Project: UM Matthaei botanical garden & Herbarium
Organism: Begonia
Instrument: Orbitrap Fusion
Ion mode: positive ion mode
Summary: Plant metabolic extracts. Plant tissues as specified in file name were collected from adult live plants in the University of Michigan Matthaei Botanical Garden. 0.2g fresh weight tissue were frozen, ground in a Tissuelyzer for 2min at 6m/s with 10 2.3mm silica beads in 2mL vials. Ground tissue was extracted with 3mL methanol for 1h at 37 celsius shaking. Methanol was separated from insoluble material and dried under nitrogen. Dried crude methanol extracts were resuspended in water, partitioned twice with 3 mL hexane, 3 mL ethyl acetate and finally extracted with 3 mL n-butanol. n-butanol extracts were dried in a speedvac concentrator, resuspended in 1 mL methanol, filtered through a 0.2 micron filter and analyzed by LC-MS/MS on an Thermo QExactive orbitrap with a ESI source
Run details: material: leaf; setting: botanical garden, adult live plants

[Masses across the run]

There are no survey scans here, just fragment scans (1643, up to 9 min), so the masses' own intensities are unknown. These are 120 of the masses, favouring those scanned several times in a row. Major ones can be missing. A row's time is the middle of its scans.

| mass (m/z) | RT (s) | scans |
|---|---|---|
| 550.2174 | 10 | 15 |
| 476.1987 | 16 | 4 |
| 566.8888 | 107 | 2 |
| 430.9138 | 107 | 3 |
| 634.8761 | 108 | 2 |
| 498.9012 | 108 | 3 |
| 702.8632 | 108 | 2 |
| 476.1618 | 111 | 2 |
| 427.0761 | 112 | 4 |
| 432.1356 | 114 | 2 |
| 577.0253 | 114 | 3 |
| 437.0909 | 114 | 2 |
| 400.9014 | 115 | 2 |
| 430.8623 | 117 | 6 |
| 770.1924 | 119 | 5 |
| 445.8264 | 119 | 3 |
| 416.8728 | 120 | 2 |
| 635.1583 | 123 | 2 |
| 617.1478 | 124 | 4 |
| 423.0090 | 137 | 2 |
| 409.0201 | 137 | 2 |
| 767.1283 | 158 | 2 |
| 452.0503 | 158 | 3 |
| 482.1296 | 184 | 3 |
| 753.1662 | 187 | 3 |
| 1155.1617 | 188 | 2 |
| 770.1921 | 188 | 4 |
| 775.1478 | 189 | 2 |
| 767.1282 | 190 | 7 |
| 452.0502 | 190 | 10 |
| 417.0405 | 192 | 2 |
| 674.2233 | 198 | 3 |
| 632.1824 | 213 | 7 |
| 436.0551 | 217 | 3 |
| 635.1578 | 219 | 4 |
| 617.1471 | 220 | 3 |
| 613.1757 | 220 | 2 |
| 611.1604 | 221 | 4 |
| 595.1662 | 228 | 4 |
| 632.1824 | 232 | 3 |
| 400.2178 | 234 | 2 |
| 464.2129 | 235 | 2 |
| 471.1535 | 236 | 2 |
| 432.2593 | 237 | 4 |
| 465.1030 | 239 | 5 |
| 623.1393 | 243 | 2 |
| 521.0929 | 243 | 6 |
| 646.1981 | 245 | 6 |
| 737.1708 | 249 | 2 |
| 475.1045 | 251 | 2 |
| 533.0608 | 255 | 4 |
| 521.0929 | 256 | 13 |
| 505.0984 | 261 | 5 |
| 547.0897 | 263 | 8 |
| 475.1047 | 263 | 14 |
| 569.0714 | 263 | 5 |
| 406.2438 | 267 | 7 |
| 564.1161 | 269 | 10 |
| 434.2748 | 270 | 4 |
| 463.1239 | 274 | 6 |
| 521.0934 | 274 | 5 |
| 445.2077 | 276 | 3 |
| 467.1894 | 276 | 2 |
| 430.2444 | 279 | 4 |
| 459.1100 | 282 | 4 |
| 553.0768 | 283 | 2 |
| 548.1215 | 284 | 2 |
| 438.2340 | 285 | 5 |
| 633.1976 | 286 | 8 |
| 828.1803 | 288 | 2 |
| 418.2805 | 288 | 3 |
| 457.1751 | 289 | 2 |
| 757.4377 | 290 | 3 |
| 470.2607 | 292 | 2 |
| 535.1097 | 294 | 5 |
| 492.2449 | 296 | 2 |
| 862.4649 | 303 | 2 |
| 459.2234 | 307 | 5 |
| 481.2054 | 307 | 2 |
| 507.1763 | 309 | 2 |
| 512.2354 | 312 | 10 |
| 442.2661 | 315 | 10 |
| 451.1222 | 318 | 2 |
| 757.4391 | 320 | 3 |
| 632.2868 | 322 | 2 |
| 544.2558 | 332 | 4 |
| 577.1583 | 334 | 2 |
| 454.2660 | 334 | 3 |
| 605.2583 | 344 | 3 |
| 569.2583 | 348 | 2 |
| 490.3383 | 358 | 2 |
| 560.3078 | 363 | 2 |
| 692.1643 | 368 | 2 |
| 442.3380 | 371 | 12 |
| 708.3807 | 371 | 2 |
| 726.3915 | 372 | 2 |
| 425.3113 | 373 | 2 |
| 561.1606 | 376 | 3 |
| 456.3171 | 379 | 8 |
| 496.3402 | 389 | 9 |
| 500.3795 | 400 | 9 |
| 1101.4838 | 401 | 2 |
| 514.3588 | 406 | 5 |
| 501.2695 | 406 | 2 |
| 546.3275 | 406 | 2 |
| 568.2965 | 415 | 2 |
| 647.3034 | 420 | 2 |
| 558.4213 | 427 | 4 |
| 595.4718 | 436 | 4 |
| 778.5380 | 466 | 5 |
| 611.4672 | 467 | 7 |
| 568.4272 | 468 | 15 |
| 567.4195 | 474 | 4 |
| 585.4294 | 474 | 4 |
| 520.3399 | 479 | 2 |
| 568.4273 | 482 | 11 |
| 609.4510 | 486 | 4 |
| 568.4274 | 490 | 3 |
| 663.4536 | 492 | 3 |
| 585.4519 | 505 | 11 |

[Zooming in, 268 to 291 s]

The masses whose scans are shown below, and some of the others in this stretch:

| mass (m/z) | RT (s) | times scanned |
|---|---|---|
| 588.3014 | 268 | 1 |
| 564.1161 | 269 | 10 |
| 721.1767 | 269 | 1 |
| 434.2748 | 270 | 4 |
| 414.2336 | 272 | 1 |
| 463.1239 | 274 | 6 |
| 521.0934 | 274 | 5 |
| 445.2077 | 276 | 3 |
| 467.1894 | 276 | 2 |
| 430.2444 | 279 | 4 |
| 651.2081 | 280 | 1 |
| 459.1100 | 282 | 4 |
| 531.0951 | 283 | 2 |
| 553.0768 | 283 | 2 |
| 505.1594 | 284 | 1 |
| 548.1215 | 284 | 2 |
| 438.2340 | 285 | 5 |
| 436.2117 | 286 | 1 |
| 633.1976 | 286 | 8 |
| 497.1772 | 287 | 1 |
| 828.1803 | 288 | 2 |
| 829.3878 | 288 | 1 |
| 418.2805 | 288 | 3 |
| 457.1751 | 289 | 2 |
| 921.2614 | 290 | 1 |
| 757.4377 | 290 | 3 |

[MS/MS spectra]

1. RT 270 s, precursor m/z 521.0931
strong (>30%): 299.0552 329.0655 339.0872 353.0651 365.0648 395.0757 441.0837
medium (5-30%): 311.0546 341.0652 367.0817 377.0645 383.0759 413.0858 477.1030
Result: Composition C23H21O14+; not identified further.
Peak formulas, by exact mass:
299.0552 C16H11O6+
311.0546 C17H11O6+
329.0655 C17H13O7+
339.0872 C19H15O6+
341.0652 C18H13O7+
353.0651 C19H13O7+
365.0648 C20H13O7+
367.0817 C20H15O7+
377.0645 C21H13O7+
383.0759 C20H15O8+
395.0757 C21H15O8+
413.0858 C21H17O9+
441.0837 C22H17O10+
477.1030 C22H21O12+

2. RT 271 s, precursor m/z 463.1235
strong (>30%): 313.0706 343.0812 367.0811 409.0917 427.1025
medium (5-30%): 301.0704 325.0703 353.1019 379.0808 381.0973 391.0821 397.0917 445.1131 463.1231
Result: Composition C22H23O11+; not identified further. Likely class: Flavonoids.
Peak formulas, by exact mass:
301.0704 C16H13O6+
313.0706 C17H13O6+
325.0703 C18H13O6+
343.0812 C18H15O7+
353.1019 C20H17O6+
367.0811 C20H15O7+
379.0808 C21H15O7+
381.0973 C21H17O7+
391.0821 C22H15O7+
397.0917 C21H17O8+
409.0917 C22H17O8+
427.1025 C22H19O9+
445.1131 C22H21O10+
463.1231 precursor

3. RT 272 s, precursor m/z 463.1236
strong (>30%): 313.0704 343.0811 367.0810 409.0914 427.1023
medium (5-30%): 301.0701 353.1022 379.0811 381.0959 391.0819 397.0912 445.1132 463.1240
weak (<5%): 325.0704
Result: Composition C22H23O11+; not identified further. Likely class: Flavonoids.
Peak formulas, by exact mass:
301.0701 C16H13O6+
313.0704 C17H13O6+
325.0704 C18H13O6+
343.0811 C18H15O7+
353.1022 C20H17O6+
367.0810 C20H15O7+
379.0811 C21H15O7+
381.0959 C21H17O7+
391.0819 C22H15O7+
397.0912 C21H17O8+
409.0914 C22H17O8+
427.1023 C22H19O9+
445.1132 C22H21O10+
463.1240 precursor

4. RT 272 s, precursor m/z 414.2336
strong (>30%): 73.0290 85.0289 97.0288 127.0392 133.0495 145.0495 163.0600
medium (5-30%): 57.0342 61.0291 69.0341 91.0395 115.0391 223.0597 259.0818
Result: [M+NH4]+ of C17H32O10; a weak lead is hexyl 6-O-pentopyranosylhexopyranoside, CCCCCCOC1OC(COC2OCC(O)C(O)C2O)C(O)C(O)C1O or something close to it. Likely class: Fatty Acyls.
Peak formulas, by exact mass:
57.0342 C3H5O+
61.0291 C2H5O2+
69.0341 C4H5O+
73.0290 C3H5O2+
85.0289 C4H5O2+
91.0395 C3H7O3+
97.0288 C5H5O2+
115.0391 C5H7O3+
127.0392 C6H7O3+
133.0495 C5H9O4+
145.0495 C6H9O4+
163.0600 C6H11O5+
223.0597 C11H11O5+
Structure candidates for C17H32O10 [M+NH4]+, most likely first:
hexyl 6-O-pentopyranosylhexopyranoside, CCCCCCOC1OC(COC2OCC(O)C(O)C2O)C(O)C(O)C1O (0.42)
1-Hexanol arabinosylglucoside, CCCCCCOC1OC(COC2OC(CO)C(O)C2O)C(O)C(O)C1O (0.09)
something else (0.49)

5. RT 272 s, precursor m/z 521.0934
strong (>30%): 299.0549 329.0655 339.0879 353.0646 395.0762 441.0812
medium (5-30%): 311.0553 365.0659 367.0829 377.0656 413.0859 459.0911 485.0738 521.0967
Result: C23H21O14+; most likely C23H20O14 as [M+H]+. No structure assigned.
Peak formulas, by exact mass:
299.0549 C16H11O6+
311.0553 C17H11O6+
329.0655 C17H13O7+
339.0879 C19H15O6+
353.0646 C19H13O7+
365.0659 C20H13O7+
367.0829 C20H15O7+
377.0656 C21H13O7+
395.0762 C21H15O8+
413.0859 C21H17O9+
441.0812 C22H17O10+
459.0911 C22H19O11+
485.0738 C23H17O12+
521.0967 precursor
Structure candidates for C23H20O14 [M+H]+, most likely first:
O=C(O)C(=O)OCC1OC(c2c(O)cc3oc(-c4ccc(O)c(O)c4)cc(=O)c3c2O)C(O)C(O)C1O (in silico) (0.14)
something else (0.86)

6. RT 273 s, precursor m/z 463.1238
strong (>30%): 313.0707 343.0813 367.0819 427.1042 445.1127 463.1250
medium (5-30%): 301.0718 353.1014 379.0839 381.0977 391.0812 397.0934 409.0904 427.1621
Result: Composition C22H23O11+; not identified further.
Peak formulas, by exact mass:
301.0718 C16H13O6+
313.0707 C17H13O6+
343.0813 C18H15O7+
353.1014 C20H17O6+
367.0819 C20H15O7+
381.0977 C21H17O7+
391.0812 C22H15O7+
397.0934 C21H17O8+
409.0904 C22H17O8+
427.1042 C22H19O9+
445.1127 C22H21O10+
463.1250 precursor

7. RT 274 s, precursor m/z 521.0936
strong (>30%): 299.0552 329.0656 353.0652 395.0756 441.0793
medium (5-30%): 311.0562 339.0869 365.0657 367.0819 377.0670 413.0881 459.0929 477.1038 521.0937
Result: C23H21O14+; most likely C23H20O14 as [M+H]+. No structure assigned.
Peak formulas, by exact mass:
299.0552 C16H11O6+
311.0562 C17H11O6+
329.0656 C17H13O7+
339.0869 C19H15O6+
353.0652 C19H13O7+
365.0657 C20H13O7+
367.0819 C20H15O7+
377.0670 C21H13O7+
395.0756 C21H15O8+
413.0881 C21H17O9+
459.0929 C22H19O11+
477.1038 C22H21O12+
521.0937 precursor
Structure candidates for C23H20O14 [M+H]+, most likely first:
O=C(O)C(=O)OCC1OC(c2c(O)cc3oc(-c4ccc(O)c(O)c4)cc(=O)c3c2O)C(O)C(O)C1O (in silico) (0.14)
something else (0.86)

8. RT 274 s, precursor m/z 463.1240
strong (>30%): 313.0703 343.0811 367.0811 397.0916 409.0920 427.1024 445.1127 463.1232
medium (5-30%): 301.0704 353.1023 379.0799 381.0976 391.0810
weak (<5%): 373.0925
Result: Composition C22H23O11+; not identified further.
Peak formulas, by exact mass:
301.0704 C16H13O6+
313.0703 C17H13O6+
343.0811 C18H15O7+
353.1023 C20H17O6+
367.0811 C20H15O7+
373.0925 C19H17O8+
379.0799 C21H15O7+
381.0976 C21H17O7+
391.0810 C22H15O7+
397.0916 C21H17O8+
409.0920 C22H17O8+
427.1024 C22H19O9+
445.1127 C22H21O10+
463.1232 precursor

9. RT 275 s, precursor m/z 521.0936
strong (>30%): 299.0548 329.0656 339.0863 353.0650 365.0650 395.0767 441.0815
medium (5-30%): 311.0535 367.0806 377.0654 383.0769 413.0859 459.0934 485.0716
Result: Composition C23H21O14+; not identified further.
Peak formulas, by exact mass:
299.0548 C16H11O6+
329.0656 C17H13O7+
339.0863 C19H15O6+
353.0650 C19H13O7+
365.0650 C20H13O7+
367.0806 C20H15O7+
377.0654 C21H13O7+
383.0769 C20H15O8+
395.0767 C21H15O8+
413.0859 C21H17O9+
441.0815 C22H17O10+
459.0934 C22H19O11+
485.0716 C23H17O12+

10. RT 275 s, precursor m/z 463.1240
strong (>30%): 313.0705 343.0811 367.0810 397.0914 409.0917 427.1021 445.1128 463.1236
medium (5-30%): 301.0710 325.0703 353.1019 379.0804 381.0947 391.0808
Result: Composition C22H23O11+; not identified further. Likely class: Flavonoids.
Peak formulas, by exact mass:
301.0710 C16H13O6+
313.0705 C17H13O6+
325.0703 C18H13O6+
343.0811 C18H15O7+
353.1019 C20H17O6+
367.0810 C20H15O7+
379.0804 C21H15O7+
391.0808 C22H15O7+
397.0914 C21H17O8+
409.0917 C22H17O8+
427.1021 C22H19O9+
445.1128 C22H21O10+
463.1236 precursor

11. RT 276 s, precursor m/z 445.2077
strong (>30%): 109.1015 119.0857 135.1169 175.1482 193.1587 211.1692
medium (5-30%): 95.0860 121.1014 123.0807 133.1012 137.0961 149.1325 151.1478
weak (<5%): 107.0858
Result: Best ion formula, uncertain: C21H33O10+. This ion alone may not settle the call.
Peak formulas, by exact mass:
95.0860 C7H11+
107.0858 C8H11+
109.1015 C8H13+
119.0857 C9H11+
121.1014 C9H13+
123.0807 C8H11O+
133.1012 C10H13+
135.1169 C10H15+
137.0961 C9H13O+
149.1325 C11H17+
151.1478 C11H19+
175.1482 C13H19+
193.1587 C13H21O+
211.1692 C13H23O2+

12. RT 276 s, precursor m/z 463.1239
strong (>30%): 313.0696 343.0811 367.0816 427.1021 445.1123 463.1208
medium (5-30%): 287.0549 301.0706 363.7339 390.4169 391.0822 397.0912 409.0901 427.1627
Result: Composition C22H23O11+; not identified further. Likely class: Flavonoids.
Peak formulas, by exact mass:
287.0549 C15H11O6+
301.0706 C16H13O6+
313.0696 C17H13O6+
343.0811 C18H15O7+
367.0816 C20H15O7+
391.0822 C22H15O7+
397.0912 C21H17O8+
427.1021 C22H19O9+
445.1123 C22H21O10+
463.1208 precursor

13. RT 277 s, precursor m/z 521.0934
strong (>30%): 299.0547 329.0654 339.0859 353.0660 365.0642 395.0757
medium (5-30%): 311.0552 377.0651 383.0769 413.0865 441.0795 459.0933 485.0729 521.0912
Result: C23H21O14+; most likely C23H20O14 as [M+H]+. No structure assigned.
Peak formulas, by exact mass:
299.0547 C16H11O6+
311.0552 C17H11O6+
329.0654 C17H13O7+
339.0859 C19H15O6+
353.0660 C19H13O7+
377.0651 C21H13O7+
383.0769 C20H15O8+
395.0757 C21H15O8+
413.0865 C21H17O9+
459.0933 C22H19O11+
485.0729 C23H17O12+
521.0912 precursor
Structure candidates for C23H20O14 [M+H]+, most likely first:
O=C(O)C(=O)OCC1OC(c2c(O)cc3oc(-c4ccc(O)c(O)c4)cc(=O)c3c2O)C(O)C(O)C1O (in silico) (0.14)
something else (0.86)

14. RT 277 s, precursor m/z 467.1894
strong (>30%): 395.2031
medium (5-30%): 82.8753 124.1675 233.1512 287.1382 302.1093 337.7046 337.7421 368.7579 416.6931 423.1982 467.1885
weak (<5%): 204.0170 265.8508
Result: C21H32NaO10+; most likely C21H32O10 as [M+Na]+. No structure assigned. A better scan would help confirm this.
Peak formulas, by exact mass:
233.1512 C13H22NaO2+
395.2031 C19H32NaO7+
423.1982 C20H32NaO8+
467.1885 precursor

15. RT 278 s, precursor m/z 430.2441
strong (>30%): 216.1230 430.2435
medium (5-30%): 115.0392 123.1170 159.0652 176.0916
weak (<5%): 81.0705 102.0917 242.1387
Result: [M+H]+ of C21H35NO8, probably COC(=O)CCC(=O)OCCN1C(C)(C)CC(OC(=O)CCC(=O)OC)CC1(C)C. Likely class: Carboxylic acids and derivatives.
Peak formulas, by exact mass:
115.0392 C5H7O3+ (*C(=O)CCC(=O)OC)
123.1170 C9H15+
159.0652 C7H11O4+ (*CCOC(=O)CCC(=O)OC)
176.0916 C7H14NO4+
216.1230 C10H18NO4+
430.2435 precursor
Structure candidates for C21H35NO8 [M+H]+, most likely first:
COC(=O)CCC(=O)OCCN1C(C)(C)CC(OC(=O)CCC(=O)OC)CC1(C)C (0.78)
something else (0.22)

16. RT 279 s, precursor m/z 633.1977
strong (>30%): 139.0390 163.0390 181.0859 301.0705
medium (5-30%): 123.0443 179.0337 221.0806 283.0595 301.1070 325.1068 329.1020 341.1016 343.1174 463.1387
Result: C34H33O12+; most likely C34H32O12 as [M+H]+. No structure assigned.
Peak formulas, by exact mass:
123.0443 C7H7O2+
139.0390 C7H7O3+
163.0390 C9H7O3+
179.0337 C9H7O4+
181.0859 C10H13O3+
221.0806 C12H13O4+
283.0595 C16H11O5+
301.0705 C16H13O6+
301.1070 C17H17O5+
325.1068 C19H17O5+
329.1020 C18H17O6+
341.1016 C19H17O6+
343.1174 C19H19O6+
463.1387 C26H23O8+

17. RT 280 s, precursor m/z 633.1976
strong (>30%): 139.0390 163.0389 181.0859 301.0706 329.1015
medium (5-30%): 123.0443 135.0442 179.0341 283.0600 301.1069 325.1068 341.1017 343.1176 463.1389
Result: C34H33O12+; most likely C34H32O12 as [M+H]+. No structure assigned.
Peak formulas, by exact mass:
123.0443 C7H7O2+
135.0442 C8H7O2+
139.0390 C7H7O3+
163.0389 C9H7O3+
179.0341 C9H7O4+
181.0859 C10H13O3+
283.0600 C16H11O5+
301.0706 C16H13O6+
301.1069 C17H17O5+
325.1068 C19H17O5+
329.1015 C18H17O6+
341.1017 C19H17O6+
343.1176 C19H19O6+
463.1389 C26H23O8+

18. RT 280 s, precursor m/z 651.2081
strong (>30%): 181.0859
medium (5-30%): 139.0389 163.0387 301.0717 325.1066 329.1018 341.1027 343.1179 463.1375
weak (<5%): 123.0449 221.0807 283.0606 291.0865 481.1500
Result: Best ion formula, uncertain: C34H35O13+. This ion alone may not settle the call.
Peak formulas, by exact mass:
123.0449 C7H7O2+
139.0389 C7H7O3+
163.0387 C9H7O3+
181.0859 C10H13O3+
221.0807 C12H13O4+
283.0606 C16H11O5+
301.0717 C16H13O6+
325.1066 C19H17O5+
329.1018 C18H17O6+
341.1027 C19H17O6+
343.1179 C19H19O6+
463.1375 C26H23O8+
481.1500 C26H25O9+

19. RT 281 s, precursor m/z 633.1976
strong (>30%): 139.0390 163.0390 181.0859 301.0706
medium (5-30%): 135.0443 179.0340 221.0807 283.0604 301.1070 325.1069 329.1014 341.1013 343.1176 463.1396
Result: C34H33O12+; most likely C34H32O12 as [M+H]+. No structure assigned.
Peak formulas, by exact mass:
135.0443 C8H7O2+
139.0390 C7H7O3+
163.0390 C9H7O3+
179.0340 C9H7O4+
181.0859 C10H13O3+
221.0807 C12H13O4+
283.0604 C16H11O5+
301.0706 C16H13O6+
301.1070 C17H17O5+
325.1069 C19H17O5+
329.1014 C18H17O6+
341.1013 C19H17O6+
343.1176 C19H19O6+
463.1396 C26H23O8+

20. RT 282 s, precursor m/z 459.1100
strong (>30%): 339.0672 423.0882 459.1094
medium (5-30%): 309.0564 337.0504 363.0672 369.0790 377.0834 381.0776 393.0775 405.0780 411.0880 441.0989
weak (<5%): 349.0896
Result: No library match. Formula candidates: C14H23N2O15+ 0.74. If C14H23N2O15+: peaks explained: 441.0989 C14H21N2O14+, 423.0882 C14H19N2O13+, 411.0880 C13H19N2O13+, 405.0780 C14H17N2O12+, 393.0775 C13H17N2O12+, 381.0776 C12H17N2O12+, 377.0834 C13H17N2O11+, 369.0790 C11H17N2O12+, 363.0672 C12H15N2O11+, 339.0672 C10H15N2O11+, 337.0504 C10H13N2O11+, 309.0564 C9H13N2O10+. Precursor loses H2O to 441.0989, 2 H2O to 423.0882, 3 H2O to 405.0780.

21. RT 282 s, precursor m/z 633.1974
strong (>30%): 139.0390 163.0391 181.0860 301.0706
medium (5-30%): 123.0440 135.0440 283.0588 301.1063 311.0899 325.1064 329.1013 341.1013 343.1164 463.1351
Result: C34H33O12+; most likely C34H32O12 as [M+H]+. No structure assigned.
Peak formulas, by exact mass:
123.0440 C7H7O2+
135.0440 C8H7O2+
139.0390 C7H7O3+
163.0391 C9H7O3+
181.0860 C10H13O3+
301.0706 C16H13O6+
301.1063 C17H17O5+
325.1064 C19H17O5+
329.1013 C18H17O6+
341.1013 C19H17O6+

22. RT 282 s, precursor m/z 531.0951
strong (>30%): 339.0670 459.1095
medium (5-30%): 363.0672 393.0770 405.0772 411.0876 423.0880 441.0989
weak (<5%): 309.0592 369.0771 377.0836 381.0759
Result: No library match. Formula candidates: C17H27N2O13S2+ 0.68. If right, neutral C17H26N2O13S2, [M+H]+. If C17H27N2O13S2+: assigned product ions: 459.1095 C15H27N2O10S2+, 441.0989 C15H25N2O9S2+, 393.0770 C13H17N2O12+, 381.0759 C16H17N2O7S+.

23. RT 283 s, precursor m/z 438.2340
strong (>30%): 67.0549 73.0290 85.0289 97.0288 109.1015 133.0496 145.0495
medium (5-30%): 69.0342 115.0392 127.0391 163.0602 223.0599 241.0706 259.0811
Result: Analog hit: 1-Octen-3-yl primeveroside | C=CC(CCCCC)OC1OC(COC2OCC(O)C(O)C2O)C(O)C(O)C1O | [M+NH4]+ | delta -2.0157 | -H2. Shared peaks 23, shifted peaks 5. So [M+NH4]+ of C19H32O10. Treat the relationship as a lead only.
Peak formulas, by exact mass:
67.0549 C5H7+
69.0342 C4H5O+
73.0290 C3H5O2+
85.0289 C4H5O2+
97.0288 C5H5O2+
109.1015 C8H13+
115.0392 C5H7O3+
127.0391 C6H7O3+
133.0496 C5H9O4+
145.0495 C6H9O4+
163.0602 C6H11O5+
223.0599 C11H11O5+

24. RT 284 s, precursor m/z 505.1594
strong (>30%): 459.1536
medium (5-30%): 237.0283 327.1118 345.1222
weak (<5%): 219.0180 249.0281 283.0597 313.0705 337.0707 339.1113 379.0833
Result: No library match. No formula scored well. Precursor loses CH2O2 to 459.1536.

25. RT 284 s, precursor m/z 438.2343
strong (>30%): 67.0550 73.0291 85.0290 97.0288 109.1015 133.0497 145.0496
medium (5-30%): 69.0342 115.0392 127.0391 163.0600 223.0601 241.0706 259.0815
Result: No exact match. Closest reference: 1-Octen-3-yl primeveroside, C=CC(CCCCC)OC1OC(COC2OCC(O)C(O)C2O)C(O)C(O)C1O ([M+NH4]+ 440.2490), shifted by -2.0157 (-H2). 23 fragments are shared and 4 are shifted. Ion C19H36NO10+, neutral C19H32O10. The scaffold is a hypothesis.
Peak formulas, by exact mass:
67.0550 C5H7+
69.0342 C4H5O+
73.0291 C3H5O2+
85.0290 C4H5O2+
97.0288 C5H5O2+
109.1015 C8H13+
115.0392 C5H7O3+
127.0391 C6H7O3+
133.0497 C5H9O4+
145.0496 C6H9O4+
163.0600 C6H11O5+
223.0601 C11H11O5+

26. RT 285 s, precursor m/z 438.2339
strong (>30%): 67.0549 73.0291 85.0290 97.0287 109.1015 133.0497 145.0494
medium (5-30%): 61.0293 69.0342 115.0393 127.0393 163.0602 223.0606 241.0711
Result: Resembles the [M+NH4]+ spectrum of 1-Octen-3-yl primeveroside (C=CC(CCCCC)OC1OC(COC2OCC(O)C(O)C2O)C(O)C(O)C1O, m/z 440.2490); the precursor differs by -H2. (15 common, 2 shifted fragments) Formula C19H32O10, [M+NH4]+. The formula is firmer than the structure.
Peak formulas, by exact mass:
61.0293 C2H5O2+
67.0549 C5H7+
69.0342 C4H5O+
73.0291 C3H5O2+
85.0290 C4H5O2+
97.0287 C5H5O2+
109.1015 C8H13+
115.0393 C5H7O3+
127.0393 C6H7O3+
133.0497 C5H9O4+
145.0494 C6H9O4+
163.0602 C6H11O5+
223.0606 C11H11O5+

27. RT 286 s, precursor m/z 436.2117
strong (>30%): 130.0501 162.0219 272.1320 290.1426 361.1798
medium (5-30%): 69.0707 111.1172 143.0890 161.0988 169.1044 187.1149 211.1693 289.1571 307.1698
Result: C18H34N3O7S+; most likely C18H33N3O7S as [M+H]+. No structure assigned.
Peak formulas, by exact mass:
69.0707 C5H9+
111.1172 C8H15+
130.0501 C5H8NO3+
143.0890 C8H15S+
161.0988 C8H17OS+
162.0219 C5H8NO3S+
169.1044 C10H17S+
187.1149 C10H19OS+
211.1693 C13H23O2+
272.1320 C13H22NO3S+
289.1571 C13H25N2O3S+
290.1426 C13H24NO4S+
307.1698 C13H27N2O4S+
361.1798 C16H29N2O5S+

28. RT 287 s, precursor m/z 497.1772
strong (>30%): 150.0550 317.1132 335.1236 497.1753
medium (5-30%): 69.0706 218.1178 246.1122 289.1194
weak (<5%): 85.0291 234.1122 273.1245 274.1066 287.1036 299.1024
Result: C22H29N2O11+; most likely C22H28N2O11 as [M+H]+. No structure assigned.
Peak formulas, by exact mass:
69.0706 C5H9+
150.0550 C8H8NO2+
218.1178 C13H16NO2+
246.1122 C14H16NO3+
289.1194 C15H17N2O4+
317.1132 C16H17N2O5+
335.1236 C16H19N2O6+
497.1753 precursor

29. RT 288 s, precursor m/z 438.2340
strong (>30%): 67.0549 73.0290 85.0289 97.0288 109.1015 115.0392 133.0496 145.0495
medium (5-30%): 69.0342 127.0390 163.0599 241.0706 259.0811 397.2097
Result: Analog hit: 1-Octen-3-yl primeveroside | C=CC(CCCCC)OC1OC(COC2OCC(O)C(O)C2O)C(O)C(O)C1O | [M+NH4]+ | delta -2.0157 | -H2. 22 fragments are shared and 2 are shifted. Formula C19H32O10, [M+NH4]+. The link is tentative.
Peak formulas, by exact mass:
67.0549 C5H7+
69.0342 C4H5O+
73.0290 C3H5O2+
85.0289 C4H5O2+
97.0288 C5H5O2+
109.1015 C8H13+
115.0392 C5H7O3+
127.0390 C6H7O3+
133.0496 C5H9O4+
145.0495 C6H9O4+
163.0599 C6H11O5+

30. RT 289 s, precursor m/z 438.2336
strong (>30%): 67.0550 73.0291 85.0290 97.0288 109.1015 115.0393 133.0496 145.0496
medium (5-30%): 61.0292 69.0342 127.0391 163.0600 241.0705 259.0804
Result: Level 3: related to the [M+NH4]+ ion of 1-Octen-3-yl primeveroside, C=CC(CCCCC)OC1OC(COC2OCC(O)C(O)C2O)C(O)C(O)C1O, with -H2 (-2.0157 Da). (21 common, 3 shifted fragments) Ion C19H36NO10+, neutral C19H32O10. The scaffold is a hypothesis.
Peak formulas, by exact mass:
61.0292 C2H5O2+
67.0550 C5H7+
69.0342 C4H5O+
73.0291 C3H5O2+
85.0290 C4H5O2+
97.0288 C5H5O2+
109.1015 C8H13+
115.0393 C5H7O3+
127.0391 C6H7O3+
133.0496 C5H9O4+
145.0496 C6H9O4+
163.0600 C6H11O5+

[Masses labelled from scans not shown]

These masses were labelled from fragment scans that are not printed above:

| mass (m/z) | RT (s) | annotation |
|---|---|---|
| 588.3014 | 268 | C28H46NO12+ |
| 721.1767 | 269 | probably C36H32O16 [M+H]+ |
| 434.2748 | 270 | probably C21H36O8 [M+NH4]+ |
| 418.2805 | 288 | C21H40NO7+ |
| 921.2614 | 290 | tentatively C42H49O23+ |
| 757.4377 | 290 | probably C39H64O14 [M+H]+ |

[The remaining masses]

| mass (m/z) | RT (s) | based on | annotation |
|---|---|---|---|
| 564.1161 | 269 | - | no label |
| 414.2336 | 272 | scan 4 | tentatively hexyl 6-O-pentopyranosylhexopyranoside or an isomer, C17H32O10 [M+NH4]+ |
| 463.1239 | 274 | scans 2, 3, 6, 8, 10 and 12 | C22H23O11+ |
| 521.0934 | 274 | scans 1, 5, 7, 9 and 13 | probably C23H20O14 [M+H]+ |
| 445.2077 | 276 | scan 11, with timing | probably [M+H]+ of the molecule that gives 467.1894 (C21H32O10) |
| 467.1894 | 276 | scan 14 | probably C21H32O10 [M+Na]+ |
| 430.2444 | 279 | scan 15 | likely COC(=O)CCC(=O)OCCN1C(C)(C)CC(OC(=O)CCC(=O)OC)CC1(C)C, C21H35NO8 [M+H]+, usually a lab contaminant |
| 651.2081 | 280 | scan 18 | tentatively C34H35O13+ |
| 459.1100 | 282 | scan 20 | no label |
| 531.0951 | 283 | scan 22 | no label |
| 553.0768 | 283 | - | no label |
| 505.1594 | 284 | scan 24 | no label |
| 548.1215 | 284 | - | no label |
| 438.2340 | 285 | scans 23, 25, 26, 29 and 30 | probably C19H32O10 [M+NH4]+ |
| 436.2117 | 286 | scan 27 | probably C18H33N3O7S [M+H]+ |
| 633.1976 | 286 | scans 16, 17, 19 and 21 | probably C34H32O12 [M+H]+ |
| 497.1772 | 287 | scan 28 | probably C22H28N2O11 [M+H]+ |
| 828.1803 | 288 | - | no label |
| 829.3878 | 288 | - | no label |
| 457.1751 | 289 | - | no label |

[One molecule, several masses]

- At 276 s, 2 masses probably come from one molecule, C21H32O10: 467.1894 [M+Na]+ and 445.2077 [M+H]+.